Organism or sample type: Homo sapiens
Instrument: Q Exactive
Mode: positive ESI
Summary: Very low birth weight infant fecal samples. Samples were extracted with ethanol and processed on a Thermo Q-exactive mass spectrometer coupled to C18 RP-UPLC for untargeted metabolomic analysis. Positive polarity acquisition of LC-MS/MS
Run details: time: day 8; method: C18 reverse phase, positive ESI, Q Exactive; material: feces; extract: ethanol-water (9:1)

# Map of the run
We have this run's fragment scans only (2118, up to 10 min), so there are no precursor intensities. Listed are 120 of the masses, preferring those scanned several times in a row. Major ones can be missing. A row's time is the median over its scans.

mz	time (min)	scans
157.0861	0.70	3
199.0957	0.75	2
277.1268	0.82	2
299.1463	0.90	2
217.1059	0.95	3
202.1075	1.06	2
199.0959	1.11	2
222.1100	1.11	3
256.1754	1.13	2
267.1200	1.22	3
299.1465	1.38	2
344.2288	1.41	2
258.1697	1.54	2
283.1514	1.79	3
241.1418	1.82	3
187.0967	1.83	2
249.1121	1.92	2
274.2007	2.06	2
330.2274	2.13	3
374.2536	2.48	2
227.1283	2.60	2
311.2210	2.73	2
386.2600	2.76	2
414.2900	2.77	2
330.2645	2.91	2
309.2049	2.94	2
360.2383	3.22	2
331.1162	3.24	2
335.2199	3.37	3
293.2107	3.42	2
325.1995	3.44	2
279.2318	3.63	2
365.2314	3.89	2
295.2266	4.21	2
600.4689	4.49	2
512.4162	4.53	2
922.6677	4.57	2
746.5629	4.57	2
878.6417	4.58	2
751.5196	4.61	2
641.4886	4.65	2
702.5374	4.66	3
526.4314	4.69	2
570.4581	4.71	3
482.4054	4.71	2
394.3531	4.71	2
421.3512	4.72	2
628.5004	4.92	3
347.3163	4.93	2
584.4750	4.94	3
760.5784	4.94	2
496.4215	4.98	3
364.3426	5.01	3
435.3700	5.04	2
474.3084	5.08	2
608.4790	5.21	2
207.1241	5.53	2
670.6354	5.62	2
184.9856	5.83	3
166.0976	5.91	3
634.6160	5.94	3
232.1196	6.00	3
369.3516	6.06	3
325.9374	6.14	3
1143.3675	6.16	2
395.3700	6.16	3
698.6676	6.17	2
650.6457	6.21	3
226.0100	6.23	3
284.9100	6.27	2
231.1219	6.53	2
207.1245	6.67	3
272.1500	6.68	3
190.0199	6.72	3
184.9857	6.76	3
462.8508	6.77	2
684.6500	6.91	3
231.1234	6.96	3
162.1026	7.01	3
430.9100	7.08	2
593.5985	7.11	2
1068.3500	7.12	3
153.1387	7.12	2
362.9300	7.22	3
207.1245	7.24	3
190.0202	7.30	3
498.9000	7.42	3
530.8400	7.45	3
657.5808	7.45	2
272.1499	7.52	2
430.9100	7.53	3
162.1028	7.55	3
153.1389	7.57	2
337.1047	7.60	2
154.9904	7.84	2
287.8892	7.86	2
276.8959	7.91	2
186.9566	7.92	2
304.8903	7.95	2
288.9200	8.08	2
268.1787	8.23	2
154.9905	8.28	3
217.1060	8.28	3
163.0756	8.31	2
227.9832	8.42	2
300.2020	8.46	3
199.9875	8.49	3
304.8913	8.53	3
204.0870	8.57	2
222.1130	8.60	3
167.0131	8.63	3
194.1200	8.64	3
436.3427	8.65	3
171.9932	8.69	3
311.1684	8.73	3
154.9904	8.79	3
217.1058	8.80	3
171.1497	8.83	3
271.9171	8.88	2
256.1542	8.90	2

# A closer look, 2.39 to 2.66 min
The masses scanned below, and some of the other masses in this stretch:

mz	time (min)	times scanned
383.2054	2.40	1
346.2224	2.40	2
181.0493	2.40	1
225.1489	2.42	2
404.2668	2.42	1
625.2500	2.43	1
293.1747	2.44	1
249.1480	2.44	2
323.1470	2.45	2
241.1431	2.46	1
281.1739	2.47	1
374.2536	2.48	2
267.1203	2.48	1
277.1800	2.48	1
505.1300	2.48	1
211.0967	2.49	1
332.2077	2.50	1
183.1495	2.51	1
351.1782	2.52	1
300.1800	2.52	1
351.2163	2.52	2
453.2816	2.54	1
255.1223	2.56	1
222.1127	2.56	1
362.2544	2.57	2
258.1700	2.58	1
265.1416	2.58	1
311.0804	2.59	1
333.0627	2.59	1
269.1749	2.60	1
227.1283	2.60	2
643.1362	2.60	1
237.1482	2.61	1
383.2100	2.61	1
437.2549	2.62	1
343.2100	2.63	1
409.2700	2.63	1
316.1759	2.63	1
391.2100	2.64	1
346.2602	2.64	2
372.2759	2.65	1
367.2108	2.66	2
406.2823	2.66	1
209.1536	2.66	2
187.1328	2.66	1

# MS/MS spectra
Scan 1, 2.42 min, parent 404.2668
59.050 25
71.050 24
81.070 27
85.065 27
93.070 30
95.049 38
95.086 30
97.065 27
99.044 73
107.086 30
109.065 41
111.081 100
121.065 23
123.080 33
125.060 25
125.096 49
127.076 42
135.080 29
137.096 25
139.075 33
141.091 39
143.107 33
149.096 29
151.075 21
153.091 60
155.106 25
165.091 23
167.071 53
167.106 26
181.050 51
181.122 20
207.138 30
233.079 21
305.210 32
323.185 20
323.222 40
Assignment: By mass alone: 107.086 C8H11+, 95.086 C7H11+, 93.070 C7H9+, 81.070 C6H9+, 59.050 C3H7O+. Ranked ion formulas (unconfirmed): C20H38NO7+ 0.20. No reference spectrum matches.

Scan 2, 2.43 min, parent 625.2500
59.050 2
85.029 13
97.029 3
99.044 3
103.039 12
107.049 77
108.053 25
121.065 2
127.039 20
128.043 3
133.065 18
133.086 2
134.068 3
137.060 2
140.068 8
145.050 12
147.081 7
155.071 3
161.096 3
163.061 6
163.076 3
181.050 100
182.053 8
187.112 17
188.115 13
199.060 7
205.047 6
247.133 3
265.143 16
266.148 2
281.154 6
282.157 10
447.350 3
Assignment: Composition C30H41O14+; not identified further.
Peaks: 281.154 C19H21O2+; 265.143 C15H21O4+; 199.060 C9H11O5+; 187.112 C13H15O+; 181.050 C9H9O4+; 163.061 C6H11O5+; 147.081 C10H11O+; 145.050 C6H9O4+; 133.065 C9H9O+; 127.039 C6H7O3+; 107.049 C7H7O+; 103.039 C4H7O3+; 85.029 C4H5O2+

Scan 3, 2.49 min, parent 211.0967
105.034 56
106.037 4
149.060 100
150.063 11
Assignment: Tentatively 2-(2-Hydroxyethoxy)ethyl benzoate, O=C(OCCOCCO)c1ccccc1 or a related isomer (C11H14O4, [M+H]+). Likely class: Benzene and substituted derivatives.
Peaks: 149.060 C9H9O2+; 105.034 C7H5O+
Candidates for C11H14O4 [M+H]+, with the chance of each: 2-(2-Hydroxyethoxy)ethyl benzoate, O=C(OCCOCCO)c1ccccc1 (0.44); not listed (0.56)

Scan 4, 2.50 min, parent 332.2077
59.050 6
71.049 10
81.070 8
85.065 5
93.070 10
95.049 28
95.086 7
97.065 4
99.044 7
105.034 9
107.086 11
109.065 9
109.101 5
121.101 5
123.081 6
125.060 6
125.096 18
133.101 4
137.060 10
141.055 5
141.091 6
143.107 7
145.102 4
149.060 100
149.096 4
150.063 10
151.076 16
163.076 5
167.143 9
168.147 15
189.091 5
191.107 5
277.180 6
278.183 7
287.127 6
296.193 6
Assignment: Best ion formula, uncertain: C16H30NO6+. This ion alone may not settle the call.
Peaks: 167.143 C11H19O+; 163.076 C10H11O2+; 151.076 C9H11O2+; 149.096 C10H13O+; 149.060 C9H9O2+; 145.102 C11H13+; 143.107 C8H15O2+; 141.091 C8H13O2+; 141.055 C7H9O3+; 137.060 C8H9O2+; 133.101 C10H13+; 125.096 C8H13O+; 125.060 C7H9O2+; 123.081 C8H11O+; 121.101 C9H13+; 109.101 C8H13+; 109.065 C7H9O+; 107.086 C8H11+; 105.034 C7H5O+; 99.044 C5H7O2+; 97.065 C6H9O+; 95.086 C7H11+; 95.049 C6H7O+; 93.070 C7H9+; 85.065 C5H9O+; 81.070 C6H9+; 71.049 C4H7O+; 59.050 C3H7O+

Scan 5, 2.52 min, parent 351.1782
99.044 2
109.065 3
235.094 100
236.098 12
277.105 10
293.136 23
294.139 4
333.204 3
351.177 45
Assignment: C17H28NaO6+; most likely C17H28O6 as [M+Na]+. No structure assigned.
Peaks: 351.177 precursor; 293.136 C14H22NaO5+; 277.105 C13H18NaO5+; 235.094 C11H16NaO4+

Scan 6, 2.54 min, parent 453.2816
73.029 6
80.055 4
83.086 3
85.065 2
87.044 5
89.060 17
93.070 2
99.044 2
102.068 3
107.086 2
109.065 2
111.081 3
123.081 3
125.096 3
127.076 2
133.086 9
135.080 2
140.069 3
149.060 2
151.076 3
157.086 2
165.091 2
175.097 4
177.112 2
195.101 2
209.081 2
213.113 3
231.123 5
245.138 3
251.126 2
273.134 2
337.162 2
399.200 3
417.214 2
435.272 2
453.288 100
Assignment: Best ion formula, uncertain: C25H41O7+. This scan alone may not settle the call.
Peaks: 453.288 precursor; 435.272 C25H39O6+; 273.134 C13H21O6+; 245.138 C12H21O5+; 231.123 C11H19O5+; 213.113 C11H17O4+; 209.081 C11H13O4+; 195.101 C11H15O3+; 175.097 C8H15O4+; 165.091 C10H13O2+; 157.086 C8H13O3+; 151.076 C9H11O2+; 149.060 C9H9O2+; 135.080 C9H11O+; 127.076 C7H11O2+; 125.096 C8H13O+; 123.081 C8H11O+; 111.081 C7H11O+; 109.065 C7H9O+; 107.086 C8H11+; 99.044 C5H7O2+; 93.070 C7H9+; 87.044 C4H7O2+; 85.065 C5H9O+; 83.086 C6H11+; 73.029 C3H5O2+

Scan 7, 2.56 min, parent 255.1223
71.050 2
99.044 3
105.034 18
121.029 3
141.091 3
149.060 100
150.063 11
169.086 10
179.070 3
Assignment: [M+H]+ of C13H18O5, probably 2-[2-(2-hydroxyethoxy)ethoxy]ethyl benzoate, O=C(OCCOCCOCCO)c1ccccc1. Likely class: Benzene and substituted derivatives.
Peaks: 169.086 C9H13O3+; 149.060 C9H9O2+ (*CCOC(=O)c1ccccc1); 105.034 C7H5O+ benzoyl
Candidates for C13H18O5 [M+H]+, with the chance of each: 2-[2-(2-hydroxyethoxy)ethoxy]ethyl benzoate, O=C(OCCOCCOCCO)c1ccccc1 (0.78); not listed (0.22)

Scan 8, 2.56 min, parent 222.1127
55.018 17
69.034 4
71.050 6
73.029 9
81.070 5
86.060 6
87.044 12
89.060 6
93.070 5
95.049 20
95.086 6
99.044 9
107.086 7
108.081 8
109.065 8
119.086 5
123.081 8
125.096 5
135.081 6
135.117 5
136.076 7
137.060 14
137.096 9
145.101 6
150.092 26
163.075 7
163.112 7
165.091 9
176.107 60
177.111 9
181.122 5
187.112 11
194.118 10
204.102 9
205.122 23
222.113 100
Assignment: C12H16NO3+; most likely C12H15NO3 as [M+H]+. No structure assigned.
Peaks: 222.113 precursor; 204.102 C12H14NO2+; 194.118 C11H16NO2+; 176.107 C11H14NO+; 165.091 C10H13O2+; 163.112 C11H15O+; 163.075 C10H11O2+; 150.092 C9H12NO+; 145.101 C11H13+; 137.096 C9H13O+; 137.060 C8H9O2+; 136.076 C8H10NO+; 135.117 C10H15+; 135.081 C9H11O+; 125.096 C8H13O+; 123.081 C8H11O+; 119.086 C9H11+; 109.065 C7H9O+; 108.081 C7H10N+; 107.086 C8H11+; 99.044 C5H7O2+; 95.086 C7H11+; 95.049 C6H7O+; 93.070 C7H9+; 87.044 C4H7O2+; 86.060 C4H8NO+; 81.070 C6H9+; 73.029 C3H5O2+; 71.050 C4H7O+; 69.034 C4H5O+; 55.018 C3H3O+
Candidates for C12H15NO3 [M+H]+, with the chance of each: Metaxalone, Cc1cc(C)cc(OCC2CN=C(O)O2)c1 (0.06); Uncinine, CC(C)=C1C=C(CN2CCCC2=O)C(=O)O1 (0.05); not listed (0.89)

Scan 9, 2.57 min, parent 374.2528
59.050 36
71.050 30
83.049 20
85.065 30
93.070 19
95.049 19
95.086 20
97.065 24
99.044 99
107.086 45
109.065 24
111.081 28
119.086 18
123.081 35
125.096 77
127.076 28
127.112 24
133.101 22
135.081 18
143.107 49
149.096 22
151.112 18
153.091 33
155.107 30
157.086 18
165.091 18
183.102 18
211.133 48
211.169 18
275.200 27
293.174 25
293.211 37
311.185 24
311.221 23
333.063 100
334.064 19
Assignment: C19H36NO6+; most likely C19H32O6 as [M+NH4]+. No structure assigned.
Peaks: 311.221 C18H31O4+; 311.185 C17H27O5+; 293.211 C18H29O3+; 293.174 C17H25O4+; 275.200 C18H27O2+; 211.169 C13H23O2+; 211.133 C12H19O3+; 183.102 C10H15O3+; 165.091 C10H13O2+; 157.086 C8H13O3+; 155.107 C9H15O2+; 153.091 C9H13O2+; 151.112 C10H15O+; 149.096 C10H13O+; 143.107 C8H15O2+; 135.081 C9H11O+; 133.101 C10H13+; 127.112 C8H15O+; 127.076 C7H11O2+; 125.096 C8H13O+; 123.081 C8H11O+; 119.086 C9H11+; 111.081 C7H11O+; 109.065 C7H9O+; 107.086 C8H11+; 99.044 C5H7O2+; 97.065 C6H9O+; 95.086 C7H11+; 95.049 C6H7O+; 93.070 C7H9+; 85.065 C5H9O+; 83.049 C5H7O+; 71.050 C4H7O+; 59.050 C3H7O+

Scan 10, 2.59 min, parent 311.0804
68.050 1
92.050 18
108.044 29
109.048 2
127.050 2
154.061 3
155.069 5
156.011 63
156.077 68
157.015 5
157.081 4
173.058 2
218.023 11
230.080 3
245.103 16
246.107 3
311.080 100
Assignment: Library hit: Sulfadimethoxine; C12H14N4O4S; [M+H]+; COc1cc(NS(=O)(=O)c2ccc(N)cc2)nc(OC)n1. The spectrum does not separate it from Sulfadoxine (COc1ncnc(NS(=O)(=O)c2ccc(N)cc2)c1OC). Compound class: Benzenoids / Benzene and substituted derivatives.
Peaks: 311.080 precursor; 245.103 C12H13N4O2+; 218.023 C6H8N3O4S+; 156.077 C6H10N3O2+; 156.011 C6H6NO2S+; 154.061 C6H8N3O2+; 127.050 C5H7N2O2+; 108.044 C6H6NO+; 92.050 C6H6N+

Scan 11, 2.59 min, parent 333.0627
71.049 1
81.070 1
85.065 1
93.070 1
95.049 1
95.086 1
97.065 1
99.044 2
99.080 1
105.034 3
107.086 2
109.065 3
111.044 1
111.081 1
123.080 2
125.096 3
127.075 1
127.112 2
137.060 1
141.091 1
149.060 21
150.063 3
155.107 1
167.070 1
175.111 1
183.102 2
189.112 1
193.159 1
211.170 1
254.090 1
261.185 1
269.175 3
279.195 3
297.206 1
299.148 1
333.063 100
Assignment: Appears at about the same time as scan 10, and the two masses fit one molecule, C12H14N4O4S, as [M+H]+ there and [M+Na]+ here. Likely Sulfadimethoxine, COc1cc(NS(=O)(=O)c2ccc(N)cc2)nc(OC)n1 or a close isomer (C12H14N4O4S, [M+Na]+). This ion alone may not settle the call.
Peaks: 333.063 precursor; 254.090 C12H13N3NaO2+; 183.102 C11H14NNa+•; 167.070 C9H11O3+; 149.060 C9H9O2+; 141.091 C8H13O2+; 137.060 C8H9O2+; 127.075 C7H11O2+; 125.096 C8H13O+; 123.080 C8H11O+; 111.081 C7H11O+; 111.044 C6H7O2+; 109.065 C7H9O+; 107.086 C8H11+; 105.034 C7H5O+; 99.044 C5H7O2+; 97.065 C6H9O+; 95.086 C7H11+; 95.049 C6H7O+; 93.070 C7H9+; 81.070 C6H9+; 71.049 C4H7O+

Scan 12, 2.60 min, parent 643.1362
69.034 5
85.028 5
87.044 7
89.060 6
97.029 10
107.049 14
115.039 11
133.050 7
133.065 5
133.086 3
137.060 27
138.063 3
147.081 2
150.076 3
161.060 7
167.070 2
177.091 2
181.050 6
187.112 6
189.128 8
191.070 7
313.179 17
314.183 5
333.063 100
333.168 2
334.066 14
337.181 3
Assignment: Elutes with scan 10, and the two masses fit one molecule, C12H14N4O4S, as [M+H]+ there and [2M+Na]+ here. Going by this scan only: By mass alone: 115.039 C5H7O3+, 89.060 C4H9O2+, 87.044 C4H7O2+. No formula scored well. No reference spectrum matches.

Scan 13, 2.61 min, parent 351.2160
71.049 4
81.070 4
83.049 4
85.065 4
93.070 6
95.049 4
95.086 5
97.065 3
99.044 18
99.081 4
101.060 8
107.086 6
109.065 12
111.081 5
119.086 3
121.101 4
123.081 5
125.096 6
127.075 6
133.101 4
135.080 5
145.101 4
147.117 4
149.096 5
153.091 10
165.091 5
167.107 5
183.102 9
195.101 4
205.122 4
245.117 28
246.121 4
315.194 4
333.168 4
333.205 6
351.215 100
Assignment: Composition C20H31O5+; not identified further. This scan alone may not settle the call.
Peaks: 351.215 precursor; 333.205 C20H29O4+; 315.194 C20H27O3+; 205.122 C13H17O2+; 195.101 C11H15O3+; 183.102 C10H15O3+; 167.107 C10H15O2+; 165.091 C10H13O2+; 153.091 C9H13O2+; 149.096 C10H13O+; 147.117 C11H15+; 145.101 C11H13+; 135.080 C9H11O+; 133.101 C10H13+; 127.075 C7H11O2+; 125.096 C8H13O+; 123.081 C8H11O+; 121.101 C9H13+; 119.086 C9H11+; 111.081 C7H11O+; 109.065 C7H9O+; 107.086 C8H11+; 101.060 C5H9O2+; 99.081 C6H11O+; 99.044 C5H7O2+; 97.065 C6H9O+; 95.086 C7H11+; 95.049 C6H7O+; 93.070 C7H9+; 85.065 C5H9O+; 83.049 C5H7O+; 81.070 C6H9+; 71.049 C4H7O+

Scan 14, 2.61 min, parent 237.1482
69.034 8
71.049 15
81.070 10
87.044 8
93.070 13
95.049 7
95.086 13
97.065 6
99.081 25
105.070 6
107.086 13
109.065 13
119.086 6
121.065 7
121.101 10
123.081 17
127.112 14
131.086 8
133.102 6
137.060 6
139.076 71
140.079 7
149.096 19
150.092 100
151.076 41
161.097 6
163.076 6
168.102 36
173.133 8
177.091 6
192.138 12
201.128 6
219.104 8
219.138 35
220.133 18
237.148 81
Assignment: C14H21O3+; most likely C14H20O3 as [M+H]+. No structure assigned.
Peaks: 237.148 precursor; 219.138 C14H19O2+; 201.128 C14H17O+; 177.091 C11H13O2+; 173.133 C13H17+; 163.076 C10H11O2+; 161.097 C11H13O+; 151.076 C9H11O2+; 149.096 C10H13O+; 139.076 C8H11O2+; 137.060 C8H9O2+; 133.102 C10H13+; 131.086 C10H11+; 127.112 C8H15O+; 123.081 C8H11O+; 121.101 C9H13+; 121.065 C8H9O+; 119.086 C9H11+; 109.065 C7H9O+; 107.086 C8H11+; 105.070 C8H9+; 99.081 C6H11O+; 97.065 C6H9O+; 95.086 C7H11+; 95.049 C6H7O+; 93.070 C7H9+; 87.044 C4H7O2+; 81.070 C6H9+; 71.049 C4H7O+; 69.034 C4H5O+

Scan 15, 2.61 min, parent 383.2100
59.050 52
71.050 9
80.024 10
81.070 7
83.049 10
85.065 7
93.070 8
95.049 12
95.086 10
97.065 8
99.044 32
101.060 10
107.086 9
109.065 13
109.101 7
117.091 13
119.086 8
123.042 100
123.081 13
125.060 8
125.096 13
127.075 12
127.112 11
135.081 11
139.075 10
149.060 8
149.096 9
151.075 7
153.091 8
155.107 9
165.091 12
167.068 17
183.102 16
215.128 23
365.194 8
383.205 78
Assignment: By mass alone: 119.086 C9H11+, 109.101 C8H13+, 107.086 C8H11+, 95.086 C7H11+, 93.070 C7H9+, 81.070 C6H9+, 80.024 C3H2N3+, 59.050 C3H7O+. No formula scored well. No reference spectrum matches.

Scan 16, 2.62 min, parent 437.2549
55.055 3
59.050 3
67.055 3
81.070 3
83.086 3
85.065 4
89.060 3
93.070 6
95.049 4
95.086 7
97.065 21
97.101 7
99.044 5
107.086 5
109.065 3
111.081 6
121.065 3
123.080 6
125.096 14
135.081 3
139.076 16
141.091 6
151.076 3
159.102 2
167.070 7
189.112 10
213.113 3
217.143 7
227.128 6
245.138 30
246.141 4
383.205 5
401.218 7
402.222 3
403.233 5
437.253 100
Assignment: Best ion formula, uncertain: C24H38NO4S+. Likely class: Steroids and steroid derivatives. The selected precursor is its M+1 isotope peak.

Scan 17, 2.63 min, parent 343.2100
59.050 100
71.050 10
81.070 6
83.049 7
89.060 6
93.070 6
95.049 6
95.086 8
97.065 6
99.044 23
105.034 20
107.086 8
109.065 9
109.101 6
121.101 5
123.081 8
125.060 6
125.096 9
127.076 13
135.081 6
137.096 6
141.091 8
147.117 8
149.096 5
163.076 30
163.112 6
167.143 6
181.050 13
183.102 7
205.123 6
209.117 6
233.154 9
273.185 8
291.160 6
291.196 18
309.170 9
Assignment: Best ion formula, uncertain: C18H31O6+.
Peaks: 309.170 C17H25O5+; 291.160 C17H23O4+; 233.154 C15H21O2+; 209.117 C12H17O3+; 183.102 C10H15O3+; 181.050 C9H9O4+; 167.143 C11H19O+; 163.112 C11H15O+; 163.076 C10H11O2+; 149.096 C10H13O+; 147.117 C11H15+; 141.091 C8H13O2+; 137.096 C9H13O+; 135.081 C9H11O+; 127.076 C7H11O2+; 125.096 C8H13O+; 125.060 C7H9O2+; 123.081 C8H11O+; 121.101 C9H13+; 109.101 C8H13+; 109.065 C7H9O+; 107.086 C8H11+; 105.034 C7H5O+; 99.044 C5H7O2+; 97.065 C6H9O+; 95.086 C7H11+; 95.049 C6H7O+; 93.070 C7H9+; 89.060 C4H9O2+; 83.049 C5H7O+; 81.070 C6H9+; 71.050 C4H7O+; 59.050 C3H7O+

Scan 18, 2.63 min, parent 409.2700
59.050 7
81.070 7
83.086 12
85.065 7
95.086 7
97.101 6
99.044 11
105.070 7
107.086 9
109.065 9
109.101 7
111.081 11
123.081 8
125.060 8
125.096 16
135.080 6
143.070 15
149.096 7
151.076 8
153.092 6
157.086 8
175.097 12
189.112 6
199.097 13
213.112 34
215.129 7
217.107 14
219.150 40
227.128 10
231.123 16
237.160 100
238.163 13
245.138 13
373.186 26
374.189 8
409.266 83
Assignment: By mass alone: 109.101 C8H13+, 107.086 C8H11+, 105.070 C8H9+, 97.101 C7H13+, 95.086 C7H11+, 83.086 C6H11+, 81.070 C6H9+, 59.050 C3H7O+. Ranked ion formulas (unconfirmed): C22H37N2O5+ 0.35. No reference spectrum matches.

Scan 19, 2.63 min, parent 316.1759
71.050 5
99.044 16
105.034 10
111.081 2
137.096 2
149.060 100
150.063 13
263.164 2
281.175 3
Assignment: [M+NH4]+ of C15H22O6, probably 2-[2-[2-(2-hydroxyethoxy)ethoxy]ethoxy]ethyl benzoate, O=C(OCCOCCOCCOCCO)c1ccccc1.
Peaks: 149.060 C9H9O2+ (*CCOC(=O)c1ccccc1); 105.034 C7H5O+ benzoyl; 99.044 C5H7O2+; 71.050 C4H7O+
Candidates for C15H22O6 [M+NH4]+, with the chance of each: 2-[2-[2-(2-hydroxyethoxy)ethoxy]ethoxy]ethyl benzoate, O=C(OCCOCCOCCOCCO)c1ccccc1 (0.74); not listed (0.26)

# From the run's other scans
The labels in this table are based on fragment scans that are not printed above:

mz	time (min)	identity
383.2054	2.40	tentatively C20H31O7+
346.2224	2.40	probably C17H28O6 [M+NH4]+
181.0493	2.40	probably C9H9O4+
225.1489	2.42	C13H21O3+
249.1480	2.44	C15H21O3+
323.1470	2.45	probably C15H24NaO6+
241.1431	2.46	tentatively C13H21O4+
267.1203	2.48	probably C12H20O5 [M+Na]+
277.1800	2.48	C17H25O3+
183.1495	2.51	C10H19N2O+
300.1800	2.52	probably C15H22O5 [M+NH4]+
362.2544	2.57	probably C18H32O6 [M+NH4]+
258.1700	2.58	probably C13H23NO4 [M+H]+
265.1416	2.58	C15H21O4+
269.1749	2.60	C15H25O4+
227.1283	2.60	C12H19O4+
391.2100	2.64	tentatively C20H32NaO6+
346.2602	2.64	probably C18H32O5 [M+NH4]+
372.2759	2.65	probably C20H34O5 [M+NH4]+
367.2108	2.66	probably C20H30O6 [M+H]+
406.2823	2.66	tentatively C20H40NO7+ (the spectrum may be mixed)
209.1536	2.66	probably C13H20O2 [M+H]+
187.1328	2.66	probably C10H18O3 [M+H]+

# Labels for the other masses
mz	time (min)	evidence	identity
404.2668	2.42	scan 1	unknown
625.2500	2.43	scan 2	C30H41O14+
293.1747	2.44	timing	probably [M+H-2H2O]+ of the molecule that gives 346.2224 (C17H28O6)
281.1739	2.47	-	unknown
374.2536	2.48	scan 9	probably C19H32O6 [M+NH4]+
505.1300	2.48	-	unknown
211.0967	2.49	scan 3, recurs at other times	tentatively 2-(2-Hydroxyethoxy)ethyl benzoate or an isomer, C11H14O4 [M+H]+, usually a lab contaminant (perhaps background, or a peak's tail)
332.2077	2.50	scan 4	tentatively C16H30NO6+
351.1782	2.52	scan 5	probably C17H28O6 [M+Na]+
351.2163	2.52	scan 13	probably C20H31O5+
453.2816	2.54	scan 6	tentatively C25H41O7+
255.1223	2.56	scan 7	likely 2-[2-(2-hydroxyethoxy)ethoxy]ethyl benzoate, C13H18O5 [M+H]+, usually a lab contaminant
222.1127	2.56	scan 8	probably C12H15NO3 [M+H]+
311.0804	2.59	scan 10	putatively Sulfadimethoxine or an isomer, C12H14N4O4S [M+H]+, often an added standard
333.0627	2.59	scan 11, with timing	probably [M+Na]+ of the molecule that gives 311.0804 (putatively Sulfadimethoxine or an isomer), often an added standard
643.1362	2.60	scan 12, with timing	probably [2M+Na]+ of the molecule that gives 311.0804 (putatively Sulfadimethoxine or an isomer), often an added standard
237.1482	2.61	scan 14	probably C14H20O3 [M+H]+
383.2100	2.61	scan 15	unknown
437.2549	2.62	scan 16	perhaps an isotope peak of C24H38NO4S+
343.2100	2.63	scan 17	tentatively C18H31O6+
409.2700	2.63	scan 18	unknown
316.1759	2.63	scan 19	likely 2-[2-[2-(2-hydroxyethoxy)ethoxy]ethoxy]ethyl benzoate, C15H22O6 [M+NH4]+, usually a lab contaminant

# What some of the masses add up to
- At 2.40 min, 2 masses probably come from one molecule, C17H28O6: 346.2224 [M+NH4]+ and 293.1747 [M+H-2H2O]+.
- At 2.59 min, 3 masses probably come from one molecule, putatively Sulfadimethoxine or an isomer (C12H14N4O4S), often an added standard: 311.0804 [M+H]+, 333.0627 [M+Na]+ and 643.1362 [2M+Na]+.